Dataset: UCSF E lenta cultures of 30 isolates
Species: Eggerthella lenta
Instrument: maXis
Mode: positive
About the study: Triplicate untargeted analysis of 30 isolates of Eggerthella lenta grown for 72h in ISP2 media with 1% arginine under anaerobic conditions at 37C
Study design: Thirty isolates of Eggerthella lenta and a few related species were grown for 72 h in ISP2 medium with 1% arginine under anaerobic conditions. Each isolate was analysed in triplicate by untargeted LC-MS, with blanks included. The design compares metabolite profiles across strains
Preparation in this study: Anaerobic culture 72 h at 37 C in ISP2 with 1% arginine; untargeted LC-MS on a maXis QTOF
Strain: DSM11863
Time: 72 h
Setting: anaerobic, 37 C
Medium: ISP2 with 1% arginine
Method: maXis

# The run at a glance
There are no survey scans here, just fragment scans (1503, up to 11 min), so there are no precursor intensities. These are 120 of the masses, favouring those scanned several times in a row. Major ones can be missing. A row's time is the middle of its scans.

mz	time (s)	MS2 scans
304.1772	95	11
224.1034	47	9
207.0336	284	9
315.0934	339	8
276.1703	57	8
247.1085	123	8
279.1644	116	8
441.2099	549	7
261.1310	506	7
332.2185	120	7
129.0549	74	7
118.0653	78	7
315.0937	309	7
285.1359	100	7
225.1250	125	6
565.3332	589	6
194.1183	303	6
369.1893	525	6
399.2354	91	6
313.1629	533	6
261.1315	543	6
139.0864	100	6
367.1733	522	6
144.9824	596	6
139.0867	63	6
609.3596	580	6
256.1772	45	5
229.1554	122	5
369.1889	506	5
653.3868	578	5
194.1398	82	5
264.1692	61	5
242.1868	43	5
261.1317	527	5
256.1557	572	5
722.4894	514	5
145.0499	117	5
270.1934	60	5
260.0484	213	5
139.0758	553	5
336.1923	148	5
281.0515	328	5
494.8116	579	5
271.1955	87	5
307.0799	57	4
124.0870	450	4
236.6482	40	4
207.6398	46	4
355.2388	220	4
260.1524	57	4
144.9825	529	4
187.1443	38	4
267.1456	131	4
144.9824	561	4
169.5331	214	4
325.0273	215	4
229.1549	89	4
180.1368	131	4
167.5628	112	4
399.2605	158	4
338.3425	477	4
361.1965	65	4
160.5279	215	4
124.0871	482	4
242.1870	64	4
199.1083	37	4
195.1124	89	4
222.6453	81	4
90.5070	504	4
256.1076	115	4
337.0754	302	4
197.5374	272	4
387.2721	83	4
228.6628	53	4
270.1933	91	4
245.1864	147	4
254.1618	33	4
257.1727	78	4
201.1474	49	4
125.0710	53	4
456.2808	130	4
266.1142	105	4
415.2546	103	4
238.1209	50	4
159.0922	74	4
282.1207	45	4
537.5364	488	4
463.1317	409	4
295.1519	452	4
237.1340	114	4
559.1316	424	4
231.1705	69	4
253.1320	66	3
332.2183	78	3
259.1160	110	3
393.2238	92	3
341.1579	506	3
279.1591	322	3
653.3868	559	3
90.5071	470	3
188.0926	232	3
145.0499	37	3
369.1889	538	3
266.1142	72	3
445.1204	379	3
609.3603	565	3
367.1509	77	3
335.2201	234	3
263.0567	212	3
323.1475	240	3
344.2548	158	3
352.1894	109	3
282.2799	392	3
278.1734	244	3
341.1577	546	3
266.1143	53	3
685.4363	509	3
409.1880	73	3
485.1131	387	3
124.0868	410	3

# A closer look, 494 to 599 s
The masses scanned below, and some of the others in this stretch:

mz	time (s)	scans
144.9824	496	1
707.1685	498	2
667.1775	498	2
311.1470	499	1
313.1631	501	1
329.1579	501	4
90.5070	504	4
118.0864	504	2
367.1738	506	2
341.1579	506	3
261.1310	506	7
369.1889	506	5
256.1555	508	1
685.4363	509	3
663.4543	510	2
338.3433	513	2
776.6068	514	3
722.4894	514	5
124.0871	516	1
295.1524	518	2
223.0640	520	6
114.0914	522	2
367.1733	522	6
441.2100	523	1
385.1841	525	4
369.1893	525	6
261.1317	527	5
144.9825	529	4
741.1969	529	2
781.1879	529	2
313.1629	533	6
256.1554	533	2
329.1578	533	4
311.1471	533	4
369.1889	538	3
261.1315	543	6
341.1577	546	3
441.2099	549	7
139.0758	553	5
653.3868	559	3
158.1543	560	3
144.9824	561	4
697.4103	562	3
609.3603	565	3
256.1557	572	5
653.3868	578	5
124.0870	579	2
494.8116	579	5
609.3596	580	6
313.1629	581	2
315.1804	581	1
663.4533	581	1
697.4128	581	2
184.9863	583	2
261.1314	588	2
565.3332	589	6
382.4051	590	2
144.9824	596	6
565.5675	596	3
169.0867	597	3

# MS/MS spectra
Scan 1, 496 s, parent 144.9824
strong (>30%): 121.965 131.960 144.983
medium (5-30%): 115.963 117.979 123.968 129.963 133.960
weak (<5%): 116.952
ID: Likely inorganic or metal-containing ion. (p = 0.80)

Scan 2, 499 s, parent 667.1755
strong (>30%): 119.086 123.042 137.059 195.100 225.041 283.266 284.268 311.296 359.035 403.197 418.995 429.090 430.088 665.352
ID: Likely siloxane background ion. This scan alone may not settle the call. (p = 0.93)

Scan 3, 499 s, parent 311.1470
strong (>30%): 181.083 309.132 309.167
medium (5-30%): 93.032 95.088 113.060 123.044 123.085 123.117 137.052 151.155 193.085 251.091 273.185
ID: Ion formula probably C14H24NaO6+.

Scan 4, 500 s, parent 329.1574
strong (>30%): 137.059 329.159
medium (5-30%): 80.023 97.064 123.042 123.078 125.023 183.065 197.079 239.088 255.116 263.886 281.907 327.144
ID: Ion formula probably C14H26NaO7+. This ion alone may not settle the call.

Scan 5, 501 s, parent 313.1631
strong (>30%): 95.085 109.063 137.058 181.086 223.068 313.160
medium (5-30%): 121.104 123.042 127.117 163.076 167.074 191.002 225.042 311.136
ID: By mass alone: 95.085 C7H11+.

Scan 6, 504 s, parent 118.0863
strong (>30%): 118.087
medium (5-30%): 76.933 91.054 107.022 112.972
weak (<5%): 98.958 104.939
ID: Composition C5H12NO2+; not identified further. This scan alone may not settle the call.

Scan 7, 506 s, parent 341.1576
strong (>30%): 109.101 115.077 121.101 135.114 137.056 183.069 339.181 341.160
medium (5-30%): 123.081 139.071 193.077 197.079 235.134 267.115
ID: By mass alone: 123.081 C8H11O+, 121.101 C9H13+, 109.101 C8H13+.

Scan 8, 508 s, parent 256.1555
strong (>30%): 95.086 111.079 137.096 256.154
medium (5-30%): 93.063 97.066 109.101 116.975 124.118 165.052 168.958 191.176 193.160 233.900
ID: Ion formula probably C13H22NO4+. Much of the strong signal is not assigned to this ion.

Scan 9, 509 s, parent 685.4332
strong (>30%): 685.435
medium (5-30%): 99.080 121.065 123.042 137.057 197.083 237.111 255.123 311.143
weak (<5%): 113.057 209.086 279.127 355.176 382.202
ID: Ion formula probably C42H63NaO4P+. This ion alone may not settle the call.

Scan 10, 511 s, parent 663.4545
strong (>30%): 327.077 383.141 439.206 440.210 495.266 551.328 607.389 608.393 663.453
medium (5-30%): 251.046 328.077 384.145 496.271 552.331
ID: [M+H]+ of C42H63O4P. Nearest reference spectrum Tris(2,4-di-tert-butylphenyl)phosphate, CC(C)(C)c1ccc(OP(=O)(Oc2ccc(C(C)(C)C)cc2C(C)(C)C)Oc2ccc(C(C)(C)C)cc2C(C)(C)C)c(C(C)(C)C)c1; the fit is partial, so an isomer is as likely. Belongs to Organic acids and derivatives / Organic phosphoric acids and derivatives.

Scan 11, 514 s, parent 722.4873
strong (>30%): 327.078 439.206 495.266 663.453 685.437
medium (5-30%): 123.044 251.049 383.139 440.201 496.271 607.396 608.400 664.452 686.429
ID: No confident match or formula.

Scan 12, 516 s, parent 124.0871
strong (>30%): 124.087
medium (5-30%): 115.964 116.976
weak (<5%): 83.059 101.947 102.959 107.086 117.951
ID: Ion formula probably C6H10N3+.

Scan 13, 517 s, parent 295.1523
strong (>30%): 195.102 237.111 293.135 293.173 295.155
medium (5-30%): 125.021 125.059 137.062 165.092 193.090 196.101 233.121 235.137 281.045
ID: No annotation.

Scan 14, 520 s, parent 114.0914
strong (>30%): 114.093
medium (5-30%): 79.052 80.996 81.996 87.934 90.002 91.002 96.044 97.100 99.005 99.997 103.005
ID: Ion formula probably C6H12NO+.

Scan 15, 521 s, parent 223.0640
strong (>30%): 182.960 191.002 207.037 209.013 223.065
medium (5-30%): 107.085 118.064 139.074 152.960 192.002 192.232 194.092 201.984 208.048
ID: By mass alone: 107.085 C8H11+.

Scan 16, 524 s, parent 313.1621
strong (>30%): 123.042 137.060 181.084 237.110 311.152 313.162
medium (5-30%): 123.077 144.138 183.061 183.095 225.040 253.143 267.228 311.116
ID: Ion formula probably C14H26NaO6+. The call may need more than this one scan.

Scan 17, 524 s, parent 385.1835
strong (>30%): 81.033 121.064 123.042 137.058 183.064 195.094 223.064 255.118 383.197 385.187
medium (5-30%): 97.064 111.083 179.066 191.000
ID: Likely siloxane background ion. This scan alone may not settle the call. (p = 0.93)

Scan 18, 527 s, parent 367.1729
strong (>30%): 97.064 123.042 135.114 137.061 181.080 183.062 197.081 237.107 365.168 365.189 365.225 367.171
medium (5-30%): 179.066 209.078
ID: Ion formula probably C17H28NaO7+. The call may need more than this one scan.

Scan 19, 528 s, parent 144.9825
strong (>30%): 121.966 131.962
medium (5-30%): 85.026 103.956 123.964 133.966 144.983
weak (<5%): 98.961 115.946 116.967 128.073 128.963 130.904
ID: Likely inorganic or metal-containing ion. (p = 0.80)

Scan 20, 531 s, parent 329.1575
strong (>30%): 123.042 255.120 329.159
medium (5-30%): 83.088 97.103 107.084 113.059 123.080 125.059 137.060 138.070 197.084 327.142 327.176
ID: Ion formula probably C14H26NaO7+. This ion alone may not settle the call.

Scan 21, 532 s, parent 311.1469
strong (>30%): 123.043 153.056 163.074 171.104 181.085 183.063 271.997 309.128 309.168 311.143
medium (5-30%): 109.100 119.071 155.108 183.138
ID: By mass alone: 155.108 C9H15O2+, 119.071 C5H11O3+.

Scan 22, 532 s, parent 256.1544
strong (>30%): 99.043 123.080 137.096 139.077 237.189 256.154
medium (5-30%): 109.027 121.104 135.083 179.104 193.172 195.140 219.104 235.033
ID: Ion formula probably C13H22NO4+.

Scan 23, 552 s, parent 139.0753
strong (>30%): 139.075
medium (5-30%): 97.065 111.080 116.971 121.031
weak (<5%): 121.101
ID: Composition C8H11O2+; not identified further. (p = 0.98).
Ranked candidates for C8H10O2 [M+H]+:
  Creosol, COc1cc(C)ccc1O 4%
  Anisyl alcohol, COc1ccc(CO)cc1 4%
  O-Dimethoxybenzene, COc1ccccc1OC 4%
  4-Hydroxyphenylethanol, OCCc1ccc(O)cc1 3%
  something else 85%

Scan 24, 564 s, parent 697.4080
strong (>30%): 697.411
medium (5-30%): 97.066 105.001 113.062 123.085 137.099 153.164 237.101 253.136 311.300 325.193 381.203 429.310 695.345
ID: By mass alone: 153.164 C11H21+.

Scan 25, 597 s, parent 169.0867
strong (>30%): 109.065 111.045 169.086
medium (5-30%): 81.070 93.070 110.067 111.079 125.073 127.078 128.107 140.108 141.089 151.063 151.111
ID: Composition C9H13O3+; not identified further. (p = 0.98).
Ranked candidates for C9H12O3 [M+H]+:
  (3-methyl-2-oxocyclohex-3-en-1-yl) acetate, CC(=O)OC1CCC=C(C)C1=O 17%
  [(1S,3S,6R)-2-oxo-3-bicyclo[4.1.0]heptanyl] acetate, CC(=O)OC1CCC2CC2C1=O 10%
  (2,3-dimethyl-4-oxocyclopent-2-en-1-yl) acetate, CC(=O)OC1CC(=O)C(C)=C1C 9%
  3,5-dimethyl-5-(2-oxopropyl)furan-2-one, CC(=O)CC1(C)C=C(C)C(=O)O1 4%
  something else 60%

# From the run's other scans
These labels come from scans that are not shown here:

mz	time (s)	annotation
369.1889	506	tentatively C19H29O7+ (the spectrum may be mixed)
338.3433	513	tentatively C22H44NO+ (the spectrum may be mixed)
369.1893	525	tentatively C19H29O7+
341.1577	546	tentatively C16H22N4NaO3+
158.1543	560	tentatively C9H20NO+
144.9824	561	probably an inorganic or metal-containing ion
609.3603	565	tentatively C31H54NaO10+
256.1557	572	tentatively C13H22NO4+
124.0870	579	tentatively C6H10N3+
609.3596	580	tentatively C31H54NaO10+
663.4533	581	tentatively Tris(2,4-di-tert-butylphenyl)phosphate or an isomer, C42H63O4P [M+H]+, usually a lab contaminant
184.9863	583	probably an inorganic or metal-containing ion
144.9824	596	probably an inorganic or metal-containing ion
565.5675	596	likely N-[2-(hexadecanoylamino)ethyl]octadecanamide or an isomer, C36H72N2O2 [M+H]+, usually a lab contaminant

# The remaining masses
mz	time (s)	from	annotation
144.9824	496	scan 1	probably an inorganic or metal-containing ion
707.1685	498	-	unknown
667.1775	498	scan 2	probably a siloxane background ion
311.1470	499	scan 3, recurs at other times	tentatively C14H24NaO6+ (perhaps background, or a peak's tail)
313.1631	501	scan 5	unknown
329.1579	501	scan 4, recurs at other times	tentatively C14H26NaO7+ (perhaps background, or a peak's tail)
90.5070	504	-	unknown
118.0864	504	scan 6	probably C5H12NO2+
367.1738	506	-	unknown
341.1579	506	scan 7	unknown
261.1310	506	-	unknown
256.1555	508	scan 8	tentatively C13H22NO4+ (the spectrum may be mixed)
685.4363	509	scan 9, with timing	probably [M+Na]+ of the molecule that gives 663.4543 (tentatively Tris(2,4-di-tert-butylphenyl)phosphate or an isomer), usually a lab contaminant
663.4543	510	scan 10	tentatively Tris(2,4-di-tert-butylphenyl)phosphate or an isomer, C42H63O4P [M+H]+, usually a lab contaminant
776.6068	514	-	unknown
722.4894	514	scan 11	unknown
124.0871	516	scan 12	tentatively C6H10N3+
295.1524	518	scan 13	unknown
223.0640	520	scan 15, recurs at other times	unknown (perhaps background, or a peak's tail)
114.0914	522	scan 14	tentatively C6H12NO+
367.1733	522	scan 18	tentatively C17H28NaO7+
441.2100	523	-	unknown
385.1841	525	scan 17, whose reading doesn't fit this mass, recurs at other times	unknown (perhaps background, or a peak's tail)
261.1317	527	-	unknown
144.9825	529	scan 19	probably an inorganic or metal-containing ion
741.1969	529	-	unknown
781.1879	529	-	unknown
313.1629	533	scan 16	tentatively C14H26NaO6+
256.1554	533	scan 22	tentatively C13H22NO4+
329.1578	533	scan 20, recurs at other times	tentatively C14H26NaO7+ (perhaps background, or a peak's tail)
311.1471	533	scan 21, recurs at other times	unknown (perhaps background, or a peak's tail)
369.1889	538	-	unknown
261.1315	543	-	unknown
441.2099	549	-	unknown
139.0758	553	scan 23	C8H11O2+
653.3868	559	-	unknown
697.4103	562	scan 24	unknown
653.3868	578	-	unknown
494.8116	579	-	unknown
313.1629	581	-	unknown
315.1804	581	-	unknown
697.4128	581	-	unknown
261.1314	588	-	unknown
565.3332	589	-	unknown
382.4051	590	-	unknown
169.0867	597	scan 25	C9H13O3+

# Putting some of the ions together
- At 510 s, 2 masses probably come from one molecule, tentatively Tris(2,4-di-tert-butylphenyl)phosphate or an isomer (C42H63O4P), usually a lab contaminant: 663.4543 [M+H]+ and 685.4363 [M+Na]+.